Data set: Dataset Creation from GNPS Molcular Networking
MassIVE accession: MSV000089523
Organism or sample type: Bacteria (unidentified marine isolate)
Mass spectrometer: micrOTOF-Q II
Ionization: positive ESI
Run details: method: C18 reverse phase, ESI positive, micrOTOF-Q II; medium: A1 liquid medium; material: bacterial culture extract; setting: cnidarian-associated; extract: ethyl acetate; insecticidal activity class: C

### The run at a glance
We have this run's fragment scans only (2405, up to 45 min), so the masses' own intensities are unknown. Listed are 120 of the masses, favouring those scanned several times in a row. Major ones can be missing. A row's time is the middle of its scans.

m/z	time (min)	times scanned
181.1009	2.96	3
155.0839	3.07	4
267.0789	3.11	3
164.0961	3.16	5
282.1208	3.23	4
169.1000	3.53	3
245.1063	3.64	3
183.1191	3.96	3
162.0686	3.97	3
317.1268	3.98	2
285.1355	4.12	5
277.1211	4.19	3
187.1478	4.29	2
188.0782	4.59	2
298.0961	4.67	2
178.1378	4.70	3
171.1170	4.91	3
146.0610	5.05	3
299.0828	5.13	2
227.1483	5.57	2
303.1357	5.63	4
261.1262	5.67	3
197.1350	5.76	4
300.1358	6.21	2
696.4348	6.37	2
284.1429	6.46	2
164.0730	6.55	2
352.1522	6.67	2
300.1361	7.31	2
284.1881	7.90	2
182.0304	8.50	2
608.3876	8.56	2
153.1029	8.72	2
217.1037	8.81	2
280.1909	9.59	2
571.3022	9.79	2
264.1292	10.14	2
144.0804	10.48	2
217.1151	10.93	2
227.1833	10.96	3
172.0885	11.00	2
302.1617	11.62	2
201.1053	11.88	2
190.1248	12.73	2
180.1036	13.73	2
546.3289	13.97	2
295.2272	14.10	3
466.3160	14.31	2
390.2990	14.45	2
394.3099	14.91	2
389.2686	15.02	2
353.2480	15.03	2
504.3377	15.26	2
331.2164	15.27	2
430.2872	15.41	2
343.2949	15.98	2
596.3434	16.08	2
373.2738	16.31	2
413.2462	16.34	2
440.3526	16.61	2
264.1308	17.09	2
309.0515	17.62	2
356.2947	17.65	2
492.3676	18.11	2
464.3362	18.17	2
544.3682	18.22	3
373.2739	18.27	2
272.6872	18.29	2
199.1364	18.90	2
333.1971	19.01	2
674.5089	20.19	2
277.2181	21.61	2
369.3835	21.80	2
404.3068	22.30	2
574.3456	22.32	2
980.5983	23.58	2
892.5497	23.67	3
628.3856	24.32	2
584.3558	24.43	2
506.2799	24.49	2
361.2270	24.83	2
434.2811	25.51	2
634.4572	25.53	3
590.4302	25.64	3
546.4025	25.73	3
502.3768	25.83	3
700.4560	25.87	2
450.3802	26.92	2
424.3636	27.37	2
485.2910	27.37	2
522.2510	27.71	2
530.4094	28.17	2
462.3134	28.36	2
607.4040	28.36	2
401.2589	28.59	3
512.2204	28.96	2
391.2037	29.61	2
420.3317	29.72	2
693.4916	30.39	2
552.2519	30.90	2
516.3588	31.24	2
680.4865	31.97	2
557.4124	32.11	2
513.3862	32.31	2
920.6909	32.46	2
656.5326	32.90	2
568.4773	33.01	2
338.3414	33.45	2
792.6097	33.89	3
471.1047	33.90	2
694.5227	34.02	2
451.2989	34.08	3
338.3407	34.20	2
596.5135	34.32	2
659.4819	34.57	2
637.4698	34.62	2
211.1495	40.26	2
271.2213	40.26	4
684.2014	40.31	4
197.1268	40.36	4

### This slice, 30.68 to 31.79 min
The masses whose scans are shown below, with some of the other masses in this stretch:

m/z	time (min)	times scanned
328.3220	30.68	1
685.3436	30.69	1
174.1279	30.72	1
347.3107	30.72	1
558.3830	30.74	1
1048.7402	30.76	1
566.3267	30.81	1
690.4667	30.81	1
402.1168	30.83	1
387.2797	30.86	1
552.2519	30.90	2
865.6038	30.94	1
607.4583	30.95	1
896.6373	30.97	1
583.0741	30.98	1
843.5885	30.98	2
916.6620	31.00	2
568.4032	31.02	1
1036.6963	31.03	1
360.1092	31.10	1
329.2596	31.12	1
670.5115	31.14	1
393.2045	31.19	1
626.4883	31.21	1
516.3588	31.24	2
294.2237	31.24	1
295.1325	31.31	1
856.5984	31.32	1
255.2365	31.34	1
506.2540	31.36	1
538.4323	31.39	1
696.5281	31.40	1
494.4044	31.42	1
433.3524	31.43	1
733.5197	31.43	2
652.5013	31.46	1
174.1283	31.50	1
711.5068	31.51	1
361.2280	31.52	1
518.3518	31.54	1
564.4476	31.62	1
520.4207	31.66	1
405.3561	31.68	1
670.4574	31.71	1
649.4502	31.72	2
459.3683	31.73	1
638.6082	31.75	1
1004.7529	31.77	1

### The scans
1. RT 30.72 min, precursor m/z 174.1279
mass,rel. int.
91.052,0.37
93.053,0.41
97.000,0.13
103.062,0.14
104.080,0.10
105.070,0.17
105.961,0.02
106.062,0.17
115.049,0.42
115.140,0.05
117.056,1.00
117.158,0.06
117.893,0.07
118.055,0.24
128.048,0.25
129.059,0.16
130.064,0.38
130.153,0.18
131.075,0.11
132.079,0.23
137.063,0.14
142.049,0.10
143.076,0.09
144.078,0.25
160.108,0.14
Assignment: Likely formula C12H15N ([M+H]+, ion C12H16N+). Much of the strong signal is not assigned to this ion.

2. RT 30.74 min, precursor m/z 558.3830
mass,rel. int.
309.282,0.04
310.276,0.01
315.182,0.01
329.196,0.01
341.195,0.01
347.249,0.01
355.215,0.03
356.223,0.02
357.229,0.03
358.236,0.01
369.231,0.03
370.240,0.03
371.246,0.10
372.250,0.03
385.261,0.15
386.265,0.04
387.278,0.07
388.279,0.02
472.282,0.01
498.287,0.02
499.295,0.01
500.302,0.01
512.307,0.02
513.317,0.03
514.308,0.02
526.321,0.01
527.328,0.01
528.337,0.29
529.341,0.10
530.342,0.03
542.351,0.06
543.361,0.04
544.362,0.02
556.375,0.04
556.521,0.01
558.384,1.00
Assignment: Best ion formula, uncertain: C39H48N3+. Confidence 0.65.
Peak assignments:
  558.384: precursor
  544.362: C38H46N3+
  542.351: C38H44N3+
  528.337: C37H42N3+
  500.302: C35H38N3+
  387.278: C27H35N2+
  385.261: C27H33N2+
  371.246: C26H31N2+
  369.231: C26H29N2+
  357.229: C25H29N2+
  355.215: C25H27N2+
  347.249: C24H31N2+

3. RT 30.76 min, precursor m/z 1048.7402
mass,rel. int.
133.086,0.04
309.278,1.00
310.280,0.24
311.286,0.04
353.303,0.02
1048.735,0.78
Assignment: Best ion formula, uncertain: C52H106NO19+. Confidence 0.50.
Possible structures for C52H102O19 [M+NH4]+ (probability):
  CCCCCCCCC=CCCCCCCCC(=O)OCCOCCOCCOCCOCCOCCOCCOCCOCCOCCOCCOCCOCCOCCOCCOCCOCCO (in silico) 0.20
  other 0.80
Peak assignments:
  1048.735: precursor
  309.278: C20H37O2+

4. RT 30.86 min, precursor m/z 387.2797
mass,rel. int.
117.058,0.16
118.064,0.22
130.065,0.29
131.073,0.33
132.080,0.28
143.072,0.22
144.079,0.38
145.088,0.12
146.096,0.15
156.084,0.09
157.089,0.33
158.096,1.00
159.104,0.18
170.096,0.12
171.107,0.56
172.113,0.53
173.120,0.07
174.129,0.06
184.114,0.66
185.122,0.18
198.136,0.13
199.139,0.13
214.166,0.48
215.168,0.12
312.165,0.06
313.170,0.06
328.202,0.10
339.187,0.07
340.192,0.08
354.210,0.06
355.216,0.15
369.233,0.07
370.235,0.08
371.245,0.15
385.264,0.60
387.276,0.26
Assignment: Best ion formula, uncertain: C27H35N2+. Confidence 0.63.
Peak assignments:
  387.276: precursor
  371.245: C26H31N2+
  328.202: C24H26N+
  174.129: C12H16N+
  170.096: C12H12N+
  158.096: C11H12N+
  146.096: C10H12N+
  144.079: C10H10N+
  132.080: C9H10N+
  130.065: C9H8N+
  118.064: C8H8N+

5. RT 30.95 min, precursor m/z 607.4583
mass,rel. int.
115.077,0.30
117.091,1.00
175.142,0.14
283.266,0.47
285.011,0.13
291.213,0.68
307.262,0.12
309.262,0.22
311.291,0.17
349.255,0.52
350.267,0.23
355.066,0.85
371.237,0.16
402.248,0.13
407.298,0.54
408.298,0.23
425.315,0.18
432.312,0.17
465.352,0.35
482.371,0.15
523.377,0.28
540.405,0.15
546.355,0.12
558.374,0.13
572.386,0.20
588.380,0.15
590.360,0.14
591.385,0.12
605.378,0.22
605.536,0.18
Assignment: Best ion formula, uncertain: C36H63O7+.

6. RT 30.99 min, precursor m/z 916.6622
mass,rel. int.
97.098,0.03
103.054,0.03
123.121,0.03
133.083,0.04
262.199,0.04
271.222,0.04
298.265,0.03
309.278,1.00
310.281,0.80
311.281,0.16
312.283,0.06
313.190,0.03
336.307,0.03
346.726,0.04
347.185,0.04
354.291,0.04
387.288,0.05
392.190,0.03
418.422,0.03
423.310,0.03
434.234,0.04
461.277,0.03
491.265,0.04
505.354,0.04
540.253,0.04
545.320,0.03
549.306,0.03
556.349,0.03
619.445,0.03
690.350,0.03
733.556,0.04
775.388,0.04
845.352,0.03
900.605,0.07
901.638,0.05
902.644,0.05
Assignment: Best ion formula, uncertain: C50H95NO11P+. Confidence 0.65.
Possible structures for C50H91O11P [M+NH4]+ (probability):
  CCCC=CCC=CCCCCCCCC(=O)OC(COC(=O)CCCCCCCCCCCCC)COP(=O)(O)OCC(CO)OC(=O)CCCCCCCC=CCCCC 0.09
  CCCC=CCC=CCCCCCCCC(=O)OC(COC(=O)CCCCCCCC=CCCCC)COP(=O)(O)OCC(CO)OC(=O)CCCCCCCCCCCCC 0.05
  CCCC=CCC=CCCCCCCCC(=O)OCC(COP(=O)(O)OCC(CO)OC(=O)CCCCCCCCCCCCC)OC(=O)CCCCCCCC=CCCCC 0.04
  CCCC=CCC=CCCCCCCCC(=O)OCC(COP(=O)(O)OCC(CO)OC(=O)CCCCCCCCCCC)OC(=O)CCCCCCCC=CCCCCCC 0.04
  CCCCC=CCCCCCCCC(=O)OCC(COP(=O)(O)OCC(CO)OC(=O)CCCCCCCC=CCCCC)OC(=O)CCCCCCCC=CCCCCCC 0.03
  other 0.75
Peak assignments:
  902.644: C49H93NO11P+
  387.288: C25H39O3+
  309.278: C20H37O2+

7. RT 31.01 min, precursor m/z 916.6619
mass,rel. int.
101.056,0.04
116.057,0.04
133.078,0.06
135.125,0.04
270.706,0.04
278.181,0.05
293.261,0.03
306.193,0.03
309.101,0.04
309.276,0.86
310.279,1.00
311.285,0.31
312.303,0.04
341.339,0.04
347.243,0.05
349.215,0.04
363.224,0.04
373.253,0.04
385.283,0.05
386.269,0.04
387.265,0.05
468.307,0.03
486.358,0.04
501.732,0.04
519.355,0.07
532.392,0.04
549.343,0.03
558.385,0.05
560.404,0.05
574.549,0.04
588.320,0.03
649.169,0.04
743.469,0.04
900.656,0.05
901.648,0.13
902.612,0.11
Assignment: Best ion formula, uncertain: C50H95NO11P+. Confidence 0.59.
Peak assignments:
  560.404: C30H59NO6P+
  532.392: C32H54NO5+
  347.243: C18H35O6+
  341.339: C22H45O2+
  309.276: C20H37O2+

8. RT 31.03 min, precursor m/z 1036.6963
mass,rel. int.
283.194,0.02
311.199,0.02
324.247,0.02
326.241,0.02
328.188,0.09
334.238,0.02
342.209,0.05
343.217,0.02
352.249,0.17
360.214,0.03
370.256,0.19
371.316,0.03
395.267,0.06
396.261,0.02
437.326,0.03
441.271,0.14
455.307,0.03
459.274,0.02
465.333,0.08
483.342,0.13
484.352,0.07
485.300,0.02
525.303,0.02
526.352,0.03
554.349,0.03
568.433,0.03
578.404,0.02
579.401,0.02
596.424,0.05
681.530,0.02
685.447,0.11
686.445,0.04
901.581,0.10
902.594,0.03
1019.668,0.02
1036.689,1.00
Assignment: Tentatively Pumilacidin B, CC(C)CCCCCCCCCC1CC(=O)NC(CCC(=O)O)C(=O)NC(CC(C)C)C(=O)NC(CC(C)C)C(=O)NC(CC(C)C)C(=O)NC(CC(=O)O)C(=O)NC(CC(C)C)C(=O)NC(C(C)C)C(=O)O1 or a related isomer (C53H93N7O13, [M+H]+). Confidence 0.51.
Peak assignments:
  1036.689: precursor
  1019.668: C53H91N6O13+
  334.238: C20H32NO3+
  283.194: C10H27N4O5+

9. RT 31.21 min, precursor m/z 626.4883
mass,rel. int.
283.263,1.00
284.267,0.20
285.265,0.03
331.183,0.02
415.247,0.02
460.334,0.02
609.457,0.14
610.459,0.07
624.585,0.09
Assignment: Likely CCCCCCCCCCCCCCCC(=O)OCCOCCOCCOCCOCCOCCOCCOCCO or a close isomer (C32H64O10, [M+NH4]+). Confidence 0.72.
Peak assignments:
  609.457: C32H65O10+
  283.263: C18H35O2+

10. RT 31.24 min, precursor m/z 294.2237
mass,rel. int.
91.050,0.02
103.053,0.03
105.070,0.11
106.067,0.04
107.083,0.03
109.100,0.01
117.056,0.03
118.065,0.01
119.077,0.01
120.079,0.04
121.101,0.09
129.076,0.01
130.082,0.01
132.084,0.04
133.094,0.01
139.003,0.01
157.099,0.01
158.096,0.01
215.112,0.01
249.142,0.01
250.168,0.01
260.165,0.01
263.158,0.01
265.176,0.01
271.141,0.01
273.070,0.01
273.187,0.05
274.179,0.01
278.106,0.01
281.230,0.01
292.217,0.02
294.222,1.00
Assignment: Best ion formula, uncertain: C21H28N+. Confidence 0.68.
Possible structures for C21H27N [M+H]+ (probability):
  Butriptyline, CC(CC1c2ccccc2CCc2ccccc21)CN(C)C 0.25
  other 0.75
Peak assignments:
  158.096: C11H12N+
  157.099: C12H13+
  121.101: C9H13+
  120.079: C8H10N+
  118.065: C8H8N+
  109.100: C8H13+
  105.070: C8H9+
  103.053: C8H7+

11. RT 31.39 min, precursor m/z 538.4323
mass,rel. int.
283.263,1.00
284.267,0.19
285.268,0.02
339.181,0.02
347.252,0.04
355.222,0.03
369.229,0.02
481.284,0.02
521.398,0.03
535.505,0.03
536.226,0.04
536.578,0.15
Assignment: Likely CCCCCCCCCCCCCCCC(=O)OCCOCCOCCOCCOCCOCCO or a close isomer (C28H56O8, [M+NH4]+). This scan alone may not settle the call. Confidence 0.70.
Peak assignments:
  283.263: C18H35O2+

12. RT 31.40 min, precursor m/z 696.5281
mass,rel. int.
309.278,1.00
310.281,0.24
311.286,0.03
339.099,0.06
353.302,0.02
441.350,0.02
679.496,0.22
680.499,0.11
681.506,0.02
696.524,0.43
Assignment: Tentatively CCCCCCCCC=CCCCCCCCC(=O)OCCOCCOCCOCCOCCOCCOCCOCCOCCO or a related isomer (C36H70O11, [M+NH4]+). Confidence 0.56. Class: Fatty Acyls.
Peak assignments:
  696.524: precursor
  679.496: C36H71O11+
  309.278: C20H37O2+

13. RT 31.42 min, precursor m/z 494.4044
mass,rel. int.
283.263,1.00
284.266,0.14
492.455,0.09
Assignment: Composition C26H56NO7+; not identified further. Much of the strong signal is not assigned to this ion.

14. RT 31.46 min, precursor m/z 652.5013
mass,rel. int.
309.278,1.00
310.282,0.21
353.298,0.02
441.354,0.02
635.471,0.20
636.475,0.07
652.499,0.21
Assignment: Tentatively CCCCCCCCC=CCCCCCCCC(=O)OCCOCCOCCOCCOCCOCCOCCOCCO or a related isomer (C34H66O10, [M+NH4]+). Confidence 0.60. Class: Fatty Acyls.
Peak assignments:
  652.499: precursor
  635.471: C34H67O10+
  309.278: C20H37O2+

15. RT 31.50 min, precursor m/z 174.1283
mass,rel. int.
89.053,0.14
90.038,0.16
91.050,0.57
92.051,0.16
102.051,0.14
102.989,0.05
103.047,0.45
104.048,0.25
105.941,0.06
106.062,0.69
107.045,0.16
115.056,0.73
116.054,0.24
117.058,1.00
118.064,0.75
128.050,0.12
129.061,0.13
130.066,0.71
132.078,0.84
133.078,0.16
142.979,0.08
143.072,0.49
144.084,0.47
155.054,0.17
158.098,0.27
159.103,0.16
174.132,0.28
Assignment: Composition C12H16N+; not identified further. Much of the strong signal is not assigned to this ion.

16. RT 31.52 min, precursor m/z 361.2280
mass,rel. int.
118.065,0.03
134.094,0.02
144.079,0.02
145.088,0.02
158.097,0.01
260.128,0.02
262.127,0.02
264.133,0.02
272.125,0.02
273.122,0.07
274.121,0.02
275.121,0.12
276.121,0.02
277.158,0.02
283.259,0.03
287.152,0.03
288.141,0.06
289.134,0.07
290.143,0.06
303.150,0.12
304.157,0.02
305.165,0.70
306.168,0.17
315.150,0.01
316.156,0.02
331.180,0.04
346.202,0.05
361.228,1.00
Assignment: Likely formula C24H28N2O ([M+H]+, ion C24H29N2O+). Confidence 0.79.
Peak assignments:
  361.228: precursor
  331.180: C22H23N2O+
  305.165: C20H21N2O+
  303.150: C20H19N2O+
  289.134: C19H17N2O+
  287.152: C20H19N2+

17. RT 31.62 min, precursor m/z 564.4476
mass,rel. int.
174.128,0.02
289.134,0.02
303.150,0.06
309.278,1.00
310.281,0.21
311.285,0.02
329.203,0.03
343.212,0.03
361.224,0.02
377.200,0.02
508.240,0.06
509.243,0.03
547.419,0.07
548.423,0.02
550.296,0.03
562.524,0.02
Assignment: Likely CCCCCCCCC=CCCCCCCCC(=O)OCCOCCOCCOCCOCCOCCO or a close isomer (C30H58O8, [M+NH4]+). Confidence 0.70. Class: Fatty Acyls.
Peak assignments:
  547.419: C30H59O8+
  309.278: C20H37O2+

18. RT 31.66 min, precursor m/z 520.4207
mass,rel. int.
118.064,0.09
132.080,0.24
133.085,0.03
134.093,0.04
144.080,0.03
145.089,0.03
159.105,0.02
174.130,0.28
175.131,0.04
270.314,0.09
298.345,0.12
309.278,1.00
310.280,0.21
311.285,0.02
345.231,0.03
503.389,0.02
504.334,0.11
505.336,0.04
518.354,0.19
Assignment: Composition C28H58NO7+; not identified further. Much of the strong signal is not assigned to this ion.

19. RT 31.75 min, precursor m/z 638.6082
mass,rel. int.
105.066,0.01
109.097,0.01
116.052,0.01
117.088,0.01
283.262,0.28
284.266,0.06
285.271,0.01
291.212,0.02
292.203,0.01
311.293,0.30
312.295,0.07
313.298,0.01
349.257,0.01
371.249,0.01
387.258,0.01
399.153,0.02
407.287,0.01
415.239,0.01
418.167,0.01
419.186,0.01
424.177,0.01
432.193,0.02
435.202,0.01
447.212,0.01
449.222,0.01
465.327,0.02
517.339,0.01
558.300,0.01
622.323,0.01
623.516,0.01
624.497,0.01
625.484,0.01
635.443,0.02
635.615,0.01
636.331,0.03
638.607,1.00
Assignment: Best ion formula, uncertain: C40H80NO4+. Confidence 0.85.
Peak assignments:
  638.607: precursor
  311.293: C20H39O2+
  283.262: C18H35O2+

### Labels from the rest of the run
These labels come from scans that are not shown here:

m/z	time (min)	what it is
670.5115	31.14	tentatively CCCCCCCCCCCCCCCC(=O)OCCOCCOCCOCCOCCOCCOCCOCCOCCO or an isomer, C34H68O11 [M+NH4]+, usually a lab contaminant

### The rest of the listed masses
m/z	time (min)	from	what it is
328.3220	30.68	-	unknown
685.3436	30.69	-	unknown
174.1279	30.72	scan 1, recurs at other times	probably C12H15N [M+H]+ (the spectrum may be mixed) (perhaps background, or a peak's tail)
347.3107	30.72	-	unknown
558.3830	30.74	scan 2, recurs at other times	tentatively C39H48N3+ (perhaps background, or a peak's tail)
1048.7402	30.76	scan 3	tentatively C52H106NO19+
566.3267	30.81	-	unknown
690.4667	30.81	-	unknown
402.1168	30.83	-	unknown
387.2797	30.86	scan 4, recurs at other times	tentatively C27H35N2+ (perhaps background, or a peak's tail)
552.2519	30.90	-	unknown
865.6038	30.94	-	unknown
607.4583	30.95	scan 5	tentatively C36H63O7+
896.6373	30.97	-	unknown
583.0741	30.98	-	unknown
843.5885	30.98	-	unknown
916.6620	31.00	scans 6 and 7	tentatively C50H95NO11P+
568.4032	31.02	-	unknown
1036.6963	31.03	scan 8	tentatively Pumilacidin B or an isomer, C53H93N7O13 [M+H]+
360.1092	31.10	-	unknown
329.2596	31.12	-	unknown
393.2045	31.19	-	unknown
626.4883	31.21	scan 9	likely CCCCCCCCCCCCCCCC(=O)OCCOCCOCCOCCOCCOCCOCCOCCO or an isomer, C32H64O10 [M+NH4]+, usually a lab contaminant
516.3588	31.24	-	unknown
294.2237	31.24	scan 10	tentatively C21H28N+
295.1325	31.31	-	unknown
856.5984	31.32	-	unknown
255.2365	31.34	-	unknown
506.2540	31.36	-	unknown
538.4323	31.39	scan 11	likely CCCCCCCCCCCCCCCC(=O)OCCOCCOCCOCCOCCOCCO or an isomer, C28H56O8 [M+NH4]+, usually a lab contaminant
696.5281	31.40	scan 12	tentatively CCCCCCCCC=CCCCCCCCC(=O)OCCOCCOCCOCCOCCOCCOCCOCCOCCO or an isomer, C36H70O11 [M+NH4]+, usually a lab contaminant
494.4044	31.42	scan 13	probably C26H56NO7+ (the spectrum may be mixed)
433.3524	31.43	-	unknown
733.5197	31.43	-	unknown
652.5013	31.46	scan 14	tentatively CCCCCCCCC=CCCCCCCCC(=O)OCCOCCOCCOCCOCCOCCOCCOCCO or an isomer, C34H66O10 [M+NH4]+, usually a lab contaminant
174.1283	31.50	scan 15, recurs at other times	probably C12H16N+ (the spectrum may be mixed) (perhaps background, or a peak's tail)
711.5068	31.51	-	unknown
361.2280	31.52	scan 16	probably C24H28N2O [M+H]+
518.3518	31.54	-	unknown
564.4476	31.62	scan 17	likely CCCCCCCCC=CCCCCCCCC(=O)OCCOCCOCCOCCOCCOCCO or an isomer, C30H58O8 [M+NH4]+, usually a lab contaminant
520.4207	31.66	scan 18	probably C28H58NO7+ (the spectrum may be mixed)
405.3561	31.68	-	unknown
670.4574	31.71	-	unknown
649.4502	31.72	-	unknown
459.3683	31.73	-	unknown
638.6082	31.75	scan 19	tentatively C40H80NO4+
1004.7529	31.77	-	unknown